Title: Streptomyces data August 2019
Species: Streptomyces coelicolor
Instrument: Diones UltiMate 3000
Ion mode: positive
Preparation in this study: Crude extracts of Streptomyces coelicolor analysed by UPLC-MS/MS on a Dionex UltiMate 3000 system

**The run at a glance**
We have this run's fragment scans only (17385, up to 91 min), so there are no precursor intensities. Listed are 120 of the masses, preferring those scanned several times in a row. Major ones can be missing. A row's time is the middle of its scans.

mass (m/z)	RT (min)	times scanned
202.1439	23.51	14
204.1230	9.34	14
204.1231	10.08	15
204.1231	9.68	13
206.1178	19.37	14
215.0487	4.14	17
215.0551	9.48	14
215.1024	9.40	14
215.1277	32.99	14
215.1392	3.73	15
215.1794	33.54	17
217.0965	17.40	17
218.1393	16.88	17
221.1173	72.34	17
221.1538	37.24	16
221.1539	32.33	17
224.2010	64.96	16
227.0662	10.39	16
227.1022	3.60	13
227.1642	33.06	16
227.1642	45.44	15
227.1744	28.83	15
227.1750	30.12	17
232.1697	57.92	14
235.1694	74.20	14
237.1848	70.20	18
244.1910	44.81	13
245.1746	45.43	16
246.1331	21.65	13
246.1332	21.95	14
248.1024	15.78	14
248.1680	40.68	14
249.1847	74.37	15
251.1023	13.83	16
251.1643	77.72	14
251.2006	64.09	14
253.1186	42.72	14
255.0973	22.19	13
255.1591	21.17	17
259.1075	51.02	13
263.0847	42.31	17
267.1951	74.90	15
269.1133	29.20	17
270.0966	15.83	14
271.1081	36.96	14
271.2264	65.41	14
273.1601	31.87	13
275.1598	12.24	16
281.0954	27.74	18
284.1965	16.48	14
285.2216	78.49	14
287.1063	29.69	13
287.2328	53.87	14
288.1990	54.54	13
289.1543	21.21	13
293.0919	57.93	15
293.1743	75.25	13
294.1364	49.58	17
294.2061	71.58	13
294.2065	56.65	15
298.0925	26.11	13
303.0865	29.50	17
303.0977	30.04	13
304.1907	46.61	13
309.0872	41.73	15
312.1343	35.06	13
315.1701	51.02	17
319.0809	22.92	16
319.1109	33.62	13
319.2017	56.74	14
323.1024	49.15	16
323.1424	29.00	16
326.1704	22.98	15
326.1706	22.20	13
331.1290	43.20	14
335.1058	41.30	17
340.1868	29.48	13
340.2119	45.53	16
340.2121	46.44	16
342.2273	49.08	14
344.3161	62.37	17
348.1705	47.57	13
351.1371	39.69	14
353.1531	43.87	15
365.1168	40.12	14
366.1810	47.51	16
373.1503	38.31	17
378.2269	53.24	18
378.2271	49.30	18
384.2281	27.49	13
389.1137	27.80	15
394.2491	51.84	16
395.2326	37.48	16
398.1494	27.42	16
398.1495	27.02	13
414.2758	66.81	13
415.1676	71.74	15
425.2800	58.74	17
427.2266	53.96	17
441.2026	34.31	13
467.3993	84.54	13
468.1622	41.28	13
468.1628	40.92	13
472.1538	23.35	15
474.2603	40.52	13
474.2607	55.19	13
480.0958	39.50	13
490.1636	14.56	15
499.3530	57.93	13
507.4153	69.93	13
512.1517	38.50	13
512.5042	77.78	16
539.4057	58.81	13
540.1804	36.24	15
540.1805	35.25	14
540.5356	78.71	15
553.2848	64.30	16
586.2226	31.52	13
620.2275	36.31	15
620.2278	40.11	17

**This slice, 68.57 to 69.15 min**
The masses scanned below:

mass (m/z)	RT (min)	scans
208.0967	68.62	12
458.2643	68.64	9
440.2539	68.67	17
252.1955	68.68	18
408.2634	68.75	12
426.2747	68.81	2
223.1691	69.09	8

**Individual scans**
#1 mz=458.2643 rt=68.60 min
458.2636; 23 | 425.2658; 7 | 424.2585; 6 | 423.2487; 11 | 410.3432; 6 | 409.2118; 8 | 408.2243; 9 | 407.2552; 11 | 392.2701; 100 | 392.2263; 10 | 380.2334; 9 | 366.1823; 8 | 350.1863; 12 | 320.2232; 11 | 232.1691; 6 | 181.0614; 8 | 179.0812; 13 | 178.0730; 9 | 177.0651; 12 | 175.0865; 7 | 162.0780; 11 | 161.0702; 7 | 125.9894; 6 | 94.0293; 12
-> Tentative formulas, best first: C25H36N3O5+ 0.20. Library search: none.

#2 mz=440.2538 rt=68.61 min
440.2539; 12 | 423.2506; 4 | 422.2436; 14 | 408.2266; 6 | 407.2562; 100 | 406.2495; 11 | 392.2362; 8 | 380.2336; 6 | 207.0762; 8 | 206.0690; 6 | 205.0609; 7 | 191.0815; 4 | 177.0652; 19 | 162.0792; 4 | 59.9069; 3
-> Tentative composition C25H34N3O4+. The call may need more than this one scan.

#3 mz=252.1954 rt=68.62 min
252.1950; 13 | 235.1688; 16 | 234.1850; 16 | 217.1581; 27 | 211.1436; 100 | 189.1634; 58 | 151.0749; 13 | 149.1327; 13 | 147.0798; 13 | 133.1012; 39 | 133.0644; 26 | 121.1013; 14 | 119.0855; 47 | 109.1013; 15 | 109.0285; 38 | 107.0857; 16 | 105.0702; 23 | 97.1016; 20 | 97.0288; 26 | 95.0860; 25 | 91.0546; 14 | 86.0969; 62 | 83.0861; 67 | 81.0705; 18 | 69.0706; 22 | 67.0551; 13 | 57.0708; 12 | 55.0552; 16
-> Ion formula C15H26NO2+; adduct and structure open.
Peaks: 252.1950: precursor; 235.1688: C15H23O2+ (NH3 lost); 234.1850: C15H24NO+ (H2O lost); 217.1581: C15H21O+ (H2O + NH3 lost); 189.1634: C14H21+ (CH5NO2 lost); 151.0749: C9H11O2+ (C6H15N lost); 149.1327: C11H17+ (C4H9NO2 lost); 133.1012: C10H13+ (C5H13NO2 lost); 133.0644: C9H9O+; 121.1013: C9H13+ (C6H13NO2 lost); 119.0855: C9H11+ (C6H15NO2 lost); 109.1013: C8H13+ (C7H13NO2 lost); 109.0285: C6H5O2+ (C9H21N lost); 107.0857: C8H11+ (C7H15NO2 lost); 105.0702: C8H9+ (C7H17NO2 lost); 97.1016: C7H13+ (C8H13NO2 lost); 97.0288: C5H5O2+ (C10H21N lost); 95.0860: C7H11+ (C8H15NO2 lost); 91.0546: C7H7+ (C8H19NO2 lost); 86.0969: C5H12N+ (C10H14O2 lost); 83.0861: C6H11+ (C9H15NO2 lost); 81.0705: C6H9+ (C9H17NO2 lost); 69.0706: C5H9+ (C10H17NO2 lost); 67.0551: C5H7+ (C10H19NO2 lost); 57.0708: C4H9+ (C11H17NO2 lost); 55.0552: C4H7+ (C11H19NO2 lost)

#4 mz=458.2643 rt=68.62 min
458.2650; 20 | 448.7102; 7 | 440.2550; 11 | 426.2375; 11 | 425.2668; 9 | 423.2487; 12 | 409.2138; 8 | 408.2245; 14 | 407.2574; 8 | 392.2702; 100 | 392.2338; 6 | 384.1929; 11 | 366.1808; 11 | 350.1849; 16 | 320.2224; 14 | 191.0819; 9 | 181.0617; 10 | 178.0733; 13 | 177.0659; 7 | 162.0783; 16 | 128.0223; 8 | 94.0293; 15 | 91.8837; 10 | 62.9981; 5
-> Neutral losses: H2O to 440.2550, CH4O to 426.2375. Tentative formulas, best first: C25H36N3O5+ 0.53. The first would be C25H35N3O5 as [M+H]+. Assuming C25H36N3O5+: fragments: 440.2550 C25H34N3O4+, 426.2375 C24H32N3O4+, 409.2138 C24H29N2O4+, 408.2245 C24H30N3O3+, 392.2338 C24H30N3O2+, 384.1929 C21H26N3O4+, 320.2224 C19H30NO3+, 191.0819 C10H11N2O2+, 181.0617 C8H9N2O3+, 177.0659 C9H9N2O2+, 94.0293 C5H4NO+. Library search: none.

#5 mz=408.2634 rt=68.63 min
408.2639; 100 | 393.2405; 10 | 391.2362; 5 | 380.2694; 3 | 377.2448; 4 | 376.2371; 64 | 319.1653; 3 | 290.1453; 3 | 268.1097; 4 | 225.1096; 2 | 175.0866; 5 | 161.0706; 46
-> Neutral losses: CH4O to 376.2371. Tentative formulas, best first: C25H34N3O2+ 0.74. Assuming C25H34N3O2+: peaks explained: 391.2362 C25H31N2O2+, 380.2694 C24H34N3O+, 376.2371 C24H30N3O+, 268.1097 C15H14N3O2+, 175.0866 C10H11N2O+, 161.0706 C9H9N2O+. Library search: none.

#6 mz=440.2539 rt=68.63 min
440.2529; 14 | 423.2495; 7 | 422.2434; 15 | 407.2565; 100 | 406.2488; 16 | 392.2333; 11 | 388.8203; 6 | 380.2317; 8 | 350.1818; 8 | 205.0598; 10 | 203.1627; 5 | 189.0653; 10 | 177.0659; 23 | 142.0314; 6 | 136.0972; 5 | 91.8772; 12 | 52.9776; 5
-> Neutral losses: H2O to 422.2434. Tentative formulas, best first: C25H34N3O4+ 0.67. The first would be C25H33N3O4 as [M+H]+. Assuming C25H34N3O4+: assigned product ions: 422.2434 C25H32N3O3+, 392.2333 C24H30N3O2+, 380.2317 C23H30N3O2+, 205.0598 C10H9N2O3+, 189.0653 C10H9N2O2+, 177.0659 C9H9N2O2+, 136.0972 C5H14NO3+. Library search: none.

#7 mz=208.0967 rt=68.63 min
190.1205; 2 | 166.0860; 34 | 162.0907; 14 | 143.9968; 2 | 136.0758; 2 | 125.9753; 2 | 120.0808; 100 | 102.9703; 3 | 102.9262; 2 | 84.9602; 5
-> Tentatively N-acetylphenylalanine, CC(=O)NC(Cc1ccccc1)C(=O)O (C11H13NO3, [M+H]+). Class: Carboxylic acids and derivatives.
Structure candidates for C11H13NO3 [M+H]+, most likely first: N-acetylphenylalanine, CC(=O)NC(Cc1ccccc1)C(=O)O: 0.61; not listed: 0.39
Peaks: 166.0860: C9H12NO2+ (C2H2O lost); 162.0907: C10H12NO+ (CH2O2 lost); 120.0808: C8H10N+ (C3H4O3 lost)

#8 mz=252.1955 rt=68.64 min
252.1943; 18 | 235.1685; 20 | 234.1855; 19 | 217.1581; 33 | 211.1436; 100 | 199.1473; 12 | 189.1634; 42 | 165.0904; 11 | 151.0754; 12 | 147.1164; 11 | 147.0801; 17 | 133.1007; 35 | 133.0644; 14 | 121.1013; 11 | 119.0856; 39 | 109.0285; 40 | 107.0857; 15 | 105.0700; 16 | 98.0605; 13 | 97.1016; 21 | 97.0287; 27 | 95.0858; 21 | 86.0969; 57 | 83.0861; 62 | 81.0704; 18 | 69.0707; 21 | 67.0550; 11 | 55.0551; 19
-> Ion formula C15H26NO2+; adduct and structure open.
Peaks: 252.1943: precursor; 235.1685: C15H23O2+ (NH3 lost); 234.1855: C15H24NO+ (H2O lost); 217.1581: C15H21O+ (H2O + NH3 lost); 199.1473: C15H19+ (2 H2O + NH3 lost); 189.1634: C14H21+ (CH5NO2 lost); 165.0904: C10H13O2+ (C5H13N lost); 151.0754: C9H11O2+ (C6H15N lost); 147.1164: C11H15+ (C4H11NO2 lost); 133.1007: C10H13+ (C5H13NO2 lost); 133.0644: C9H9O+; 121.1013: C9H13+ (C6H13NO2 lost); 119.0856: C9H11+ (C6H15NO2 lost); 109.0285: C6H5O2+ (C9H21N lost); 107.0857: C8H11+ (C7H15NO2 lost); 105.0700: C8H9+ (C7H17NO2 lost); 98.0605: C5H8NO+ (C10H18O lost); 97.1016: C7H13+ (C8H13NO2 lost); 97.0287: C5H5O2+ (C10H21N lost); 95.0858: C7H11+ (C8H15NO2 lost); 86.0969: C5H12N+ (C10H14O2 lost); 83.0861: C6H11+ (C9H15NO2 lost); 81.0704: C6H9+ (C9H17NO2 lost); 69.0707: C5H9+ (C10H17NO2 lost); 67.0550: C5H7+ (C10H19NO2 lost); 55.0551: C4H7+ (C11H19NO2 lost)

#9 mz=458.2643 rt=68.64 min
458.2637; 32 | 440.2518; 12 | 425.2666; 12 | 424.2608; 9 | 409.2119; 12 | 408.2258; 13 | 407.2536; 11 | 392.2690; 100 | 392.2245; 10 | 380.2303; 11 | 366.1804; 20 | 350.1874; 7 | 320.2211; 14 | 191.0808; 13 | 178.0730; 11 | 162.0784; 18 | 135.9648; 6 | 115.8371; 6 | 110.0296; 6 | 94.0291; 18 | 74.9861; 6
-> Neutral losses: H2O to 440.2518. Tentative formulas, best first: C25H36N3O5+ 0.53. The first would be C25H35N3O5 as [M+H]+. Assuming C25H36N3O5+: fragment formulas: 440.2518 C25H34N3O4+, 409.2119 C24H29N2O4+, 408.2258 C24H30N3O3+, 320.2211 C19H30NO3+, 191.0808 C10H11N2O2+, 94.0291 C5H4NO+. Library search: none.

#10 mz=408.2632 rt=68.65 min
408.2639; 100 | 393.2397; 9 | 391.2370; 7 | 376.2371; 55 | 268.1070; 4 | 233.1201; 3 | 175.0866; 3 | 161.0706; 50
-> Neutral losses: NH3 to 391.2370, CH4O to 376.2371. Tentative formulas, best first: C25H34N3O2+ 0.69. Assuming C25H34N3O2+: assigned product ions: 391.2370 C25H31N2O2+, 376.2371 C24H30N3O+, 268.1070 C15H14N3O2+, 175.0866 C10H11N2O+, 161.0706 C9H9N2O+. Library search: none.

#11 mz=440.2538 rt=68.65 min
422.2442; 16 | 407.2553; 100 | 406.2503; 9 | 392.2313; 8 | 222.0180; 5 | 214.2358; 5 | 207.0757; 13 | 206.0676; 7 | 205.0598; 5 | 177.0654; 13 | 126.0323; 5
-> Neutral losses: H2O to 422.2442. Tentative formulas, best first: C25H34N3O4+ 0.78; C21H40NNaO5P+ 0.11. The first would be C25H33N3O4 as [M+H]+. Assuming C25H34N3O4+: fragments: 422.2442 C25H32N3O3+, 392.2313 C24H30N3O2+, 207.0757 C10H11N2O3+, 205.0598 C10H9N2O3+, 177.0654 C9H9N2O2+. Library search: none.

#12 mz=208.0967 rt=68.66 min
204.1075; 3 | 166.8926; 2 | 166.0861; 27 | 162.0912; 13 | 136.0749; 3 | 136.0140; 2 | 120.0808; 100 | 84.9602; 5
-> Tentatively N-acetylphenylalanine, CC(=O)NC(Cc1ccccc1)C(=O)O (C11H13NO3, [M+H]+). Class: Carboxylic acids and derivatives.
Structure candidates for C11H13NO3 [M+H]+, most likely first: N-acetylphenylalanine, CC(=O)NC(Cc1ccccc1)C(=O)O: 0.61; not listed: 0.39
Peaks: 166.0861: C9H12NO2+ (C2H2O lost); 162.0912: C10H12NO+ (CH2O2 lost); 120.0808: C8H10N+ (C3H4O3 lost)

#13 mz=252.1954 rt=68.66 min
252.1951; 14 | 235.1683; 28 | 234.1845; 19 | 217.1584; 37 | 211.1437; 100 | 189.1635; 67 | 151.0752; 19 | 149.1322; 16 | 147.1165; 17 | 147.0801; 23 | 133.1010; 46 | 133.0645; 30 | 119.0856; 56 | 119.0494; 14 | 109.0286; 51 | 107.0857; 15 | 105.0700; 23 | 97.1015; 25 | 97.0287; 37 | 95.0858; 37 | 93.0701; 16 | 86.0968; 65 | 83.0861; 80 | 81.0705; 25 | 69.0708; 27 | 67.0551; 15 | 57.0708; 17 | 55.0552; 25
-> Ion formula C15H26NO2+; adduct and structure open.
Peaks: 252.1951: precursor; 235.1683: C15H23O2+ (NH3 lost); 234.1845: C15H24NO+ (H2O lost); 217.1584: C15H21O+ (H2O + NH3 lost); 189.1635: C14H21+ (CH5NO2 lost); 151.0752: C9H11O2+ (C6H15N lost); 149.1322: C11H17+ (C4H9NO2 lost); 147.1165: C11H15+ (C4H11NO2 lost); 133.1010: C10H13+ (C5H13NO2 lost); 133.0645: C9H9O+; 119.0856: C9H11+ (C6H15NO2 lost); 119.0494: C8H7O+; 109.0286: C6H5O2+ (C9H21N lost); 107.0857: C8H11+ (C7H15NO2 lost); 105.0700: C8H9+ (C7H17NO2 lost); 97.1015: C7H13+ (C8H13NO2 lost); 97.0287: C5H5O2+ (C10H21N lost); 95.0858: C7H11+ (C8H15NO2 lost); 93.0701: C7H9+ (C8H17NO2 lost); 86.0968: C5H12N+ (C10H14O2 lost); 83.0861: C6H11+ (C9H15NO2 lost); 81.0705: C6H9+ (C9H17NO2 lost); 69.0708: C5H9+ (C10H17NO2 lost); 67.0551: C5H7+ (C10H19NO2 lost); 57.0708: C4H9+ (C11H17NO2 lost); 55.0552: C4H7+ (C11H19NO2 lost)

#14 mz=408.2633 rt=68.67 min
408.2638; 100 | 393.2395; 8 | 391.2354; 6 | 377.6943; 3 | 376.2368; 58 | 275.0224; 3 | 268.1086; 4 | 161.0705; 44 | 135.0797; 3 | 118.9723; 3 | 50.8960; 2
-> Neutral losses: NH3 to 391.2354, CH4O to 376.2368. Tentative formulas, best first: C25H34N3O2+ 0.74. Assuming C25H34N3O2+: assigned ions: 391.2354 C25H31N2O2+, 376.2368 C24H30N3O+, 268.1086 C15H14N3O2+, 161.0705 C9H9N2O+, 135.0797 C9H11O+. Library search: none.

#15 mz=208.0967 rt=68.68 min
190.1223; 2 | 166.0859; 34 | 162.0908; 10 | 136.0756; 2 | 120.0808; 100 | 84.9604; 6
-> Tentatively N-acetylphenylalanine, CC(=O)NC(Cc1ccccc1)C(=O)O (C11H13NO3, [M+H]+). Class: Carboxylic acids and derivatives.
Structure candidates for C11H13NO3 [M+H]+, most likely first: N-acetylphenylalanine, CC(=O)NC(Cc1ccccc1)C(=O)O: 0.61; not listed: 0.39
Peaks: 166.0859: C9H12NO2+ (C2H2O lost); 162.0908: C10H12NO+ (CH2O2 lost); 120.0808: C8H10N+ (C3H4O3 lost)

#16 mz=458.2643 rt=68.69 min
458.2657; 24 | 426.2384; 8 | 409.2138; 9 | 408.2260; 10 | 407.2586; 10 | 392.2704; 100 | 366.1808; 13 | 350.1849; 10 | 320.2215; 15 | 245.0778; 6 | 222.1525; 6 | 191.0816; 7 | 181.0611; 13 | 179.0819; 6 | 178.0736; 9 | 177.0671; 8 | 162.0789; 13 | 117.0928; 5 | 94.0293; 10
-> Tentative formulas, best first: C25H36N3O5+ 0.21. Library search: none.

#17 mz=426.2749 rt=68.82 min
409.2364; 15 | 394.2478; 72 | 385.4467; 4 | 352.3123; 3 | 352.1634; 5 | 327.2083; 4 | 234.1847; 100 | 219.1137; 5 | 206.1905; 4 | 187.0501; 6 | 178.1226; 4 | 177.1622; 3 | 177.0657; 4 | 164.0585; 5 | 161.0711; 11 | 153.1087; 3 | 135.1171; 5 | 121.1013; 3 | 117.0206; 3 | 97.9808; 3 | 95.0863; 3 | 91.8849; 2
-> Neutral losses: CH4O to 394.2478. Tentative formulas, best first: C25H36N3O3+ 0.27. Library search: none.

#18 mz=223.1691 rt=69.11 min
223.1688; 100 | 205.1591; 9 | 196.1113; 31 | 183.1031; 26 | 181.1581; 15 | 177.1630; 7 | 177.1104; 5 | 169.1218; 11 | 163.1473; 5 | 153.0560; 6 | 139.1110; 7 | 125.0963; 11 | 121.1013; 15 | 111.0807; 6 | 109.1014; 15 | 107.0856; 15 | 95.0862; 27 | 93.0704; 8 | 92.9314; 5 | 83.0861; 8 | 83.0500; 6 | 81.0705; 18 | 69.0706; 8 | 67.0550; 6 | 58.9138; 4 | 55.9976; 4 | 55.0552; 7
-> C14H23O2+; most likely C14H22O2 as [M+H]+. No structure assigned.
Peaks: 223.1688: precursor; 205.1591: C14H21O+ (H2O lost); 181.1581: C12H21O+ (C2H2O lost); 177.1630: C13H21+ (CH2O2 lost); 169.1218: C10H17O2+ (C4H6 lost); 163.1473: C12H19+ (C2H4O2 lost); 139.1110: C9H15O+ (C5H8O lost); 125.0963: C8H13O+ (C6H10O lost); 121.1013: C9H13+ (C5H10O2 lost); 111.0807: C7H11O+ (C7H12O lost); 109.1014: C8H13+ (C6H10O2 lost); 107.0856: C8H11+ (C6H12O2 lost); 95.0862: C7H11+ (C7H12O2 lost); 93.0704: C7H9+ (C7H14O2 lost); 83.0861: C6H11+ (C8H12O2 lost); 83.0500: C5H7O+ (C9H16O lost); 81.0705: C6H9+ (C8H14O2 lost); 69.0706: C5H9+ (C9H14O2 lost); 67.0550: C5H7+ (C9H16O2 lost); 55.0552: C4H7+ (C10H16O2 lost)

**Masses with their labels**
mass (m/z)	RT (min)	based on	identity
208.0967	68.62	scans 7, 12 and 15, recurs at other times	tentatively N-acetylphenylalanine, C11H13NO3 [M+H]+ (perhaps background, or a peak's tail)
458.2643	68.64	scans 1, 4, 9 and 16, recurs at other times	unlabelled (perhaps background, or a peak's tail)
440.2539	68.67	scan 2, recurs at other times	tentatively C25H34N3O4+ (perhaps background, or a peak's tail)
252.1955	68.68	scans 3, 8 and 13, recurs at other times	C15H26NO2+ (perhaps background, or a peak's tail)
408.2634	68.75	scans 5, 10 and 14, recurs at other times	unlabelled (perhaps background, or a peak's tail)
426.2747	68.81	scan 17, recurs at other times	unlabelled (perhaps background, or a peak's tail)
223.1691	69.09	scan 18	probably C14H22O2 [M+H]+